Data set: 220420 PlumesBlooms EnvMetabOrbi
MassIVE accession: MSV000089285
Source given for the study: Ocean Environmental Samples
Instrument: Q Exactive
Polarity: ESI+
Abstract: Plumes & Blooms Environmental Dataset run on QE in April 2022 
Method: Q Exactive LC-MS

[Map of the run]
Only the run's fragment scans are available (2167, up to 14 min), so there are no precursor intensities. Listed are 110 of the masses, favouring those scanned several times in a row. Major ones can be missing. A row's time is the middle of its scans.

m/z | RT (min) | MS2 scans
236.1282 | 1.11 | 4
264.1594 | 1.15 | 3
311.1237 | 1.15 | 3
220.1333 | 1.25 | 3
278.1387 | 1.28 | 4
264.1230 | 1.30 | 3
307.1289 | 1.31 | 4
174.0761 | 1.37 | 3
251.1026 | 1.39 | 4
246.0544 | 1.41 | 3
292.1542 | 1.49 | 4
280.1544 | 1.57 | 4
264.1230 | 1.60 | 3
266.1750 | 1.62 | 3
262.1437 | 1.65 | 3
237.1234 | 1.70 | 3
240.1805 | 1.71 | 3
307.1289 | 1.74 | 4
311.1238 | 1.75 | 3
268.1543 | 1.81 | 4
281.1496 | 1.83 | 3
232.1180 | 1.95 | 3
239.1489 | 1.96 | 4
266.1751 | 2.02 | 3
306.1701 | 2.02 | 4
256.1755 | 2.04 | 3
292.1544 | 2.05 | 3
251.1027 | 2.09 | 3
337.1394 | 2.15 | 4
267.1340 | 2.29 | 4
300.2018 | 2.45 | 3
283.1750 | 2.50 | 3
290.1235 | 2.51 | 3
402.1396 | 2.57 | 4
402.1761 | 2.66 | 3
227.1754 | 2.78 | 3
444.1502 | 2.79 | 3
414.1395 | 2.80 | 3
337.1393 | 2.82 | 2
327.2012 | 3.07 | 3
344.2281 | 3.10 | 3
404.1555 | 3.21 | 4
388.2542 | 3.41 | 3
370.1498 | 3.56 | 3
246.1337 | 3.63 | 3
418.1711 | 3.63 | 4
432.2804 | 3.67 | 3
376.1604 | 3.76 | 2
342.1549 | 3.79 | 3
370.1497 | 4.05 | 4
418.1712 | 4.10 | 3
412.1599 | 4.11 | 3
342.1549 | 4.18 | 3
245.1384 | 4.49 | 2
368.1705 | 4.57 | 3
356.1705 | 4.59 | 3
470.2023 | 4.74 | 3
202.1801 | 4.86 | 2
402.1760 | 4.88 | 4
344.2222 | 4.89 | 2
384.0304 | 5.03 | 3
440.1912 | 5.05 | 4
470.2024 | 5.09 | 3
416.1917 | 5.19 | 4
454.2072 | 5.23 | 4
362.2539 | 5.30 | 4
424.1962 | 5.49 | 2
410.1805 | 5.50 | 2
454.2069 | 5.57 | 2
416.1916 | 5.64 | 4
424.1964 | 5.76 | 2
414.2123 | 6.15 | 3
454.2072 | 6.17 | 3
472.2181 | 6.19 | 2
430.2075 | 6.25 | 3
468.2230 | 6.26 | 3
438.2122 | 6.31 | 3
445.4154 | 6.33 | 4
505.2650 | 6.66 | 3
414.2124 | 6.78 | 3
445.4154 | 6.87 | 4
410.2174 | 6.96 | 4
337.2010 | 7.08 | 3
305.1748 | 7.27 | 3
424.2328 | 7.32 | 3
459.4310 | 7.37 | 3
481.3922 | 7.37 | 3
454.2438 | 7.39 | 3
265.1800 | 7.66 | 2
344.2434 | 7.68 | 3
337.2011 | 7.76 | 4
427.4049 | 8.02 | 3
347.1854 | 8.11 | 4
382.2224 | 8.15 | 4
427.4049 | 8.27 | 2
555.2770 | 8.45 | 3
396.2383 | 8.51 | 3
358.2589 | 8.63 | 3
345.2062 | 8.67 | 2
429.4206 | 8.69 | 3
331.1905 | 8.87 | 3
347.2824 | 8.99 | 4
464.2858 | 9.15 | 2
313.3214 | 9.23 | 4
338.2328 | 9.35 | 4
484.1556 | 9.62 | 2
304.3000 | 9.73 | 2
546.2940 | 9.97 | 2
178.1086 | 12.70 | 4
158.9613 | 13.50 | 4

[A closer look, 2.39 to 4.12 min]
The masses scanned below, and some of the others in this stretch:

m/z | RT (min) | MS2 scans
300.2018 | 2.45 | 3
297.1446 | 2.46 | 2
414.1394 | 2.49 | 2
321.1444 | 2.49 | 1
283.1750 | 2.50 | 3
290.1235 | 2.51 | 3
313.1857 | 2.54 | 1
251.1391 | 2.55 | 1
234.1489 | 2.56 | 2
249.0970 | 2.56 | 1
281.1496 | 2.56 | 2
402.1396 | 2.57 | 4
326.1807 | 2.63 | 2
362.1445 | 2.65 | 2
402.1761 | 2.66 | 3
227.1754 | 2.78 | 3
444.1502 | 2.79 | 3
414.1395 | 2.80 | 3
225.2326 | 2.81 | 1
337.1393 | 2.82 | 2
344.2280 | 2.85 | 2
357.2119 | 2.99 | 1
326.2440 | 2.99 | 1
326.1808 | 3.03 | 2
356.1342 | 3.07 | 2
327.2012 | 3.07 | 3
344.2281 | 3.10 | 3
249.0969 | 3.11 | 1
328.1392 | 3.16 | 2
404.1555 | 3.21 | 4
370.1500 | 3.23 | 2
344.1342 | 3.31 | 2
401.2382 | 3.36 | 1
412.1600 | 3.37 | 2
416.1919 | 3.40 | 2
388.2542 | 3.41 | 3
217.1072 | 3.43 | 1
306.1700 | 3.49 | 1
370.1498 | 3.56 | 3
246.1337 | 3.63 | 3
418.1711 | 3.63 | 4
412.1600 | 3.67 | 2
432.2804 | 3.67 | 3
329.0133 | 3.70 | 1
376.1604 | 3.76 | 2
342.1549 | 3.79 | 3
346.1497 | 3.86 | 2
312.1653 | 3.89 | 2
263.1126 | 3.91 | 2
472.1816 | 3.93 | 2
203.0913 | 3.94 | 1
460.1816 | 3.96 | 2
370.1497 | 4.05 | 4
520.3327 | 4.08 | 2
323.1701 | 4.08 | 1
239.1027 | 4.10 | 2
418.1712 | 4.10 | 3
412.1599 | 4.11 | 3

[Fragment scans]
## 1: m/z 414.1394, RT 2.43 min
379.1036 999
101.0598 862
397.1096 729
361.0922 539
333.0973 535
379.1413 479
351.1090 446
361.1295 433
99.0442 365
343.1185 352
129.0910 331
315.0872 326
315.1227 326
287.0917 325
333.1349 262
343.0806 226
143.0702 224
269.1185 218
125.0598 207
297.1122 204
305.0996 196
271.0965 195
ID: Losses from the precursor: H2O + NH3 to 379.1036. Likely formula C18H20O10 ([M+NH4]+, ion C18H24NO10+). Confidence 0.88.

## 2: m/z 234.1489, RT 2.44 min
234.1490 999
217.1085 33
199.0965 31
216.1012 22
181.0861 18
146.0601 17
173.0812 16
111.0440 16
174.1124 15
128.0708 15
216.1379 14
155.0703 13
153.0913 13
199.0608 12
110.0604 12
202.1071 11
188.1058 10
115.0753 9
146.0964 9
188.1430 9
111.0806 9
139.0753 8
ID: Losses from the precursor: H2O to 216.1379, CH2O2 to 188.1430. Ion formula probably C14H20NO2+. Confidence 0.71.

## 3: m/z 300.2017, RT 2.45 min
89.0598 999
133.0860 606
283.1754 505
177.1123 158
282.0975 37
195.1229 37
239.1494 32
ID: C12H26O7, seen as [M+NH4]+; assigned to Hexaethylene glycol, OCCOCCOCCOCCOCCOCCO. Confidence 0.95. Likely class: Organooxygen compounds.
Ranked candidates for C12H26O7 [M+NH4]+: Hexaethylene glycol, OCCOCCOCCOCCOCCOCCO, p=95% | something else, p=5%

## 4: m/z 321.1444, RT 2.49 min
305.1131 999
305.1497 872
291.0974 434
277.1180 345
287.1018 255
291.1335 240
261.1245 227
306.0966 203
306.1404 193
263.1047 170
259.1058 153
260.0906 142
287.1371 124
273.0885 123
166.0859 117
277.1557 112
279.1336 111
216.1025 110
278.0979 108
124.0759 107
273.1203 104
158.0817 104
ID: Losses from the precursor: CH2O to 291.1335, C2H2O to 279.1336, CO2 to 277.1557, C2H4O2 to 261.1245. Composition C16H21N2O5+; not identified further. This scan alone may not settle the call. Confidence 0.97.

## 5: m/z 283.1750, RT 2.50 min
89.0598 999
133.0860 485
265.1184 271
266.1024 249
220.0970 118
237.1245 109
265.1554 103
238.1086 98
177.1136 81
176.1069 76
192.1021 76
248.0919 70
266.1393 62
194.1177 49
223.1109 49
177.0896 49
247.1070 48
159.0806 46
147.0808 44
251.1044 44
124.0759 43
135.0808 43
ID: Comes out with scan 3, and the two masses fit one molecule, C12H26O7, as [M+NH4]+ there and [M+H]+ here. Without that clue: Fragments with one fitting formula: 133.0860 C6H13O3+, 89.0598 C4H9O2+. Tentative formulas, best first: C12H27O7+ 0.09. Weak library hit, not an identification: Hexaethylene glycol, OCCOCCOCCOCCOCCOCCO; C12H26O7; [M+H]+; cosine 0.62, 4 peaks.

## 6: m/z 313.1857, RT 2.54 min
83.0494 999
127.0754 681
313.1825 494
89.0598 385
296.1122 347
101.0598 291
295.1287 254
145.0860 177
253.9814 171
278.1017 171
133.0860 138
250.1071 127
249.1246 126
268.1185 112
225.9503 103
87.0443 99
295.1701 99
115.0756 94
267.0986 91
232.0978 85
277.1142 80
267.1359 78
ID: Likely formula C13H28O8 ([M+H]+, ion C13H29O8+). Confidence 0.86.

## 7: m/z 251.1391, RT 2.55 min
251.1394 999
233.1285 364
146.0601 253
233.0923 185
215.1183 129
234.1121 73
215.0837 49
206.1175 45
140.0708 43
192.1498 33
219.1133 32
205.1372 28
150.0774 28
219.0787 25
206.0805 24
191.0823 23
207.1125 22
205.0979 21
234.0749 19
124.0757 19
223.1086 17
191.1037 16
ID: Losses from the precursor: NH3 to 234.1121, H2O to 233.1285, 2 H2O to 215.1183, CH3NO to 206.1175. Likely formula C13H18N2O3 ([M+H]+, ion C13H19N2O3+). Confidence 0.74.

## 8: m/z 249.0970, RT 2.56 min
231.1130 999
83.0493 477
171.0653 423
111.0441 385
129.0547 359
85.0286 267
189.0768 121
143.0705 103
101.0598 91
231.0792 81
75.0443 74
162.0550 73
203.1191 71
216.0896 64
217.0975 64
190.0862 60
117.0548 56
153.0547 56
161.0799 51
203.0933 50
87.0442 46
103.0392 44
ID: Losses from the precursor: C2H4O2 to 189.0768. Likely formula C10H16O7 ([M+H]+, ion C10H17O7+). Confidence 0.98.

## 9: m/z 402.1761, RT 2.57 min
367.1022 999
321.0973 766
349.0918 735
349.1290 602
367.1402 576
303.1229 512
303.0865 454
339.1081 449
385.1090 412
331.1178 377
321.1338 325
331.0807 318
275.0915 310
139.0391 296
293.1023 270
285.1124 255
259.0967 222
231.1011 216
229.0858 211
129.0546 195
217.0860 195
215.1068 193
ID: Losses from the precursor: H2O + NH3 to 367.1402. Likely formula C18H24O9 ([M+NH4]+, ion C18H28NO9+). Confidence 0.97.

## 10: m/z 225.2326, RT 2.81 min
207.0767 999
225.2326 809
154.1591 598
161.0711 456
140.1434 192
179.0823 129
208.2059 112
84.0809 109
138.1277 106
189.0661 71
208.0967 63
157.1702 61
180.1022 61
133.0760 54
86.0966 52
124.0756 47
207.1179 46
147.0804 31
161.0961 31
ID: Losses from the precursor: NH3 to 208.2059. Ion formula probably C14H29N2+.

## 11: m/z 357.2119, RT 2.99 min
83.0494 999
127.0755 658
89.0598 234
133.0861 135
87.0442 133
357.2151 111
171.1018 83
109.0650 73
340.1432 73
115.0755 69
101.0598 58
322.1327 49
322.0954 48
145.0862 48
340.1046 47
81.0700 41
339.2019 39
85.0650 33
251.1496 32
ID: Likely formula C15H32O9 ([M+H]+, ion C15H33O9+). Confidence 0.96.

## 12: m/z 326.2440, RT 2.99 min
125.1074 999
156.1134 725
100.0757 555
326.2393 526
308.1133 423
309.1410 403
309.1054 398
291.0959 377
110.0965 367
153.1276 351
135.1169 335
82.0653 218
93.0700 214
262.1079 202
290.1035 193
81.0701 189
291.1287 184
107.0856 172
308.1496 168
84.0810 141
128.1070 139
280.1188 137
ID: Ion formula probably C17H32N3O3+. Confidence 0.54.

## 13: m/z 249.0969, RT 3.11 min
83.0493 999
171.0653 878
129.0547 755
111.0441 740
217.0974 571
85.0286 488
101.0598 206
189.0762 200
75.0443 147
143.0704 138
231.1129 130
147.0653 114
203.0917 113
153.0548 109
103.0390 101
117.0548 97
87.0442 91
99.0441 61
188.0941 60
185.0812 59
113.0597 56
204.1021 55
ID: Likely formula C10H16O7 ([M+H]+, ion C10H17O7+). Confidence 0.98.

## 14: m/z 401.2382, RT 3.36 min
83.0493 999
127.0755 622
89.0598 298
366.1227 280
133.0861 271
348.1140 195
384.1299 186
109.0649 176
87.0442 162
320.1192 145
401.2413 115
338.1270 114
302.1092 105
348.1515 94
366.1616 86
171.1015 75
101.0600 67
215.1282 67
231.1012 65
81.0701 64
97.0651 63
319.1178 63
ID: Likely formula C17H36O10 ([M+H]+, ion C17H37O10+). This scan alone may not settle the call. Confidence 0.90.

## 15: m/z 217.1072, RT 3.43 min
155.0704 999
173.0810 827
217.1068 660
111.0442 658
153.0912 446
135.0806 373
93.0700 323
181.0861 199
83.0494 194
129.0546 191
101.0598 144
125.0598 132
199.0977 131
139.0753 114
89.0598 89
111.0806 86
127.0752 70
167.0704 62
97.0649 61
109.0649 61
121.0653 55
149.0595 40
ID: Ion formula probably C10H17O5+. Confidence 0.87.

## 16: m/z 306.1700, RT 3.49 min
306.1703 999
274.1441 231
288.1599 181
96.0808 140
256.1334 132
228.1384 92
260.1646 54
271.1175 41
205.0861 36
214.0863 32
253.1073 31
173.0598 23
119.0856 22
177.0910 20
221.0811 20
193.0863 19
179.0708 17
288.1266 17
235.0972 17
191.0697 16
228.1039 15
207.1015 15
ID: Likely formula C17H23NO4 ([M+H]+, ion C17H24NO4+). Confidence 0.87.

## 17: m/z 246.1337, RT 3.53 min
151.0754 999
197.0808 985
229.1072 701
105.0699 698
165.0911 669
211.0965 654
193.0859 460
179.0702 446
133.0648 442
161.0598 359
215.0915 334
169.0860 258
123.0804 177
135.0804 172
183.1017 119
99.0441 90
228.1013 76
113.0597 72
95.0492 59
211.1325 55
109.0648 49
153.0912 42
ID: Composition C11H20NO5+; not identified further. Confidence 1.00.

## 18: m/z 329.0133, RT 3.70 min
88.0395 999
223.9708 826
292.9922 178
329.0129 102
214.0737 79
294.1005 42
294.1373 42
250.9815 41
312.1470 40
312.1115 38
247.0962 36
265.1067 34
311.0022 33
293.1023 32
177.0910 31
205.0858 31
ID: Likely formula C12H13BrN2O4 ([M+H]+, ion C12H14BrN2O4+). Confidence 0.91. Likely class: Carboxylic acids and derivatives.

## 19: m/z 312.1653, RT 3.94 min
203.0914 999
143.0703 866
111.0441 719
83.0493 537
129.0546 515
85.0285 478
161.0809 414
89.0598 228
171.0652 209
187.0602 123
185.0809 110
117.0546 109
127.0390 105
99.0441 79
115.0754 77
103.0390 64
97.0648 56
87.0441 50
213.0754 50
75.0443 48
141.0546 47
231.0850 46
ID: Likely formula C12H22O8 ([M+NH4]+, ion C12H26NO8+). Confidence 1.00.

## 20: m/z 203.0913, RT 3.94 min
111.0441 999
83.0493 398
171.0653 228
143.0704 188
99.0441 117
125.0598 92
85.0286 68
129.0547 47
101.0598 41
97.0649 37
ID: Composition C9H15O5+; not identified further. Confidence 1.00.

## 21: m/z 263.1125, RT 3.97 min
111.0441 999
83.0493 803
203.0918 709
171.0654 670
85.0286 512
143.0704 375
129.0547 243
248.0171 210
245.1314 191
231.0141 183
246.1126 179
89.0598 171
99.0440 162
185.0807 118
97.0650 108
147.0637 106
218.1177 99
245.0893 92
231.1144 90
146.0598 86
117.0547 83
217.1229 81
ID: Likely formula C11H18O7 ([M+H]+, ion C11H19O7+). Confidence 0.96.

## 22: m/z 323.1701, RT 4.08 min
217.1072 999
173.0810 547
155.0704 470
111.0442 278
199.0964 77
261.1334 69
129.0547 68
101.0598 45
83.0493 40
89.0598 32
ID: Composition C14H27O8+; not identified further. Confidence 0.98.

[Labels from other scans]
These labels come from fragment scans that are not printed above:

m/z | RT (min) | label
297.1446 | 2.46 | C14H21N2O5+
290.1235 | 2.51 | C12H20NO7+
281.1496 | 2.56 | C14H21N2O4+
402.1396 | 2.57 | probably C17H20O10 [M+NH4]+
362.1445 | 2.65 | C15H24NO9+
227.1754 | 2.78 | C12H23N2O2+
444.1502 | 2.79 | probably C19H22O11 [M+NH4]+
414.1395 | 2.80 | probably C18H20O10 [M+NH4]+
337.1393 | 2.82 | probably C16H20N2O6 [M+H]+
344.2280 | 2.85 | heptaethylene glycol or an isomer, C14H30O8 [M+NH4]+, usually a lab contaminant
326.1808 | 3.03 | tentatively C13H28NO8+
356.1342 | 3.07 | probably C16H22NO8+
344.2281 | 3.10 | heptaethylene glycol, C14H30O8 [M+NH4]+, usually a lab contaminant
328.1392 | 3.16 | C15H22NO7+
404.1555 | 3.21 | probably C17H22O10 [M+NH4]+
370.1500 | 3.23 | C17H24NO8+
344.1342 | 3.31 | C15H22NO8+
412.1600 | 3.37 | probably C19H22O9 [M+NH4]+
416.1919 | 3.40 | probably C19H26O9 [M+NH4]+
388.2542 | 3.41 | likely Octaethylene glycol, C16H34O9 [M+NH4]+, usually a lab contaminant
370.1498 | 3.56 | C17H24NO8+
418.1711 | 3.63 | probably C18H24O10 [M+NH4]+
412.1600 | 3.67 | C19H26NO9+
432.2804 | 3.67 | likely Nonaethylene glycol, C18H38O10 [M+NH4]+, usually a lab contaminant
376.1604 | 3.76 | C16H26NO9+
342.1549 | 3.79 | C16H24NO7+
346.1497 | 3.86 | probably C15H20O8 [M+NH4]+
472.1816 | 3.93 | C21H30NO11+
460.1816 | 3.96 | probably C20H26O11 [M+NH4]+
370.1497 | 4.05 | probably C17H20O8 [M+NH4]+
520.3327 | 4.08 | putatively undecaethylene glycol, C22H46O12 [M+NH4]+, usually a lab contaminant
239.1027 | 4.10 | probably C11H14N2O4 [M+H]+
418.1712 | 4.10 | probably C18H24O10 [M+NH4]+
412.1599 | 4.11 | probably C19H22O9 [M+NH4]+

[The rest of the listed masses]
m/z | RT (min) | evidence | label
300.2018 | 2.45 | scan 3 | Hexaethylene glycol, C12H26O7 [M+NH4]+, usually a lab contaminant
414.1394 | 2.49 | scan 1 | probably C18H20O10 [M+NH4]+
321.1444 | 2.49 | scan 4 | probably C16H21N2O5+
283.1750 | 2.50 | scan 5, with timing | probably [M+H]+ of the molecule that gives 300.2018 (Hexaethylene glycol), usually a lab contaminant
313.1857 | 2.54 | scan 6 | probably C13H28O8 [M+H]+
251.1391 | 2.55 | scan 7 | probably C13H18N2O3 [M+H]+
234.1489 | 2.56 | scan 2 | tentatively C14H20NO2+
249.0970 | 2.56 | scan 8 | probably C10H16O7 [M+H]+
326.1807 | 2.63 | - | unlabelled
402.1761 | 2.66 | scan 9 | probably C18H24O9 [M+NH4]+
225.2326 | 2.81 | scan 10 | tentatively C14H29N2+
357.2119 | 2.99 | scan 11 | probably C15H32O9 [M+H]+
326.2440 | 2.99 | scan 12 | tentatively C17H32N3O3+
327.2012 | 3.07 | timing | probably [M+H]+ of the molecule that gives 344.2281 (heptaethylene glycol), usually a lab contaminant
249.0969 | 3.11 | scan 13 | probably C10H16O7 [M+H]+
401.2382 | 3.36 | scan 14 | probably C17H36O10 [M+H]+
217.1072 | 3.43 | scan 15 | tentatively C10H17O5+
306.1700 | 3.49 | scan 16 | probably C17H23NO4 [M+H]+
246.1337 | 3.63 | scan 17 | C11H20NO5+
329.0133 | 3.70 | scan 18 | probably C12H13BrN2O4 [M+H]+
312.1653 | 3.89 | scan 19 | probably C12H22O8 [M+NH4]+
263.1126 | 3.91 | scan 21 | probably C11H18O7 [M+H]+
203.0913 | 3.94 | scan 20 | C9H15O5+
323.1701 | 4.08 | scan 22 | C14H27O8+

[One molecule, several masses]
- At 2.45 min, 2 masses probably come from one molecule, Hexaethylene glycol (C12H26O7), usually a lab contaminant: 300.2018 [M+NH4]+ and 283.1750 [M+H]+.
- At 3.10 min, 2 masses probably come from one molecule, heptaethylene glycol (C14H30O8), usually a lab contaminant: 344.2281 [M+NH4]+ and 327.2012 [M+H]+.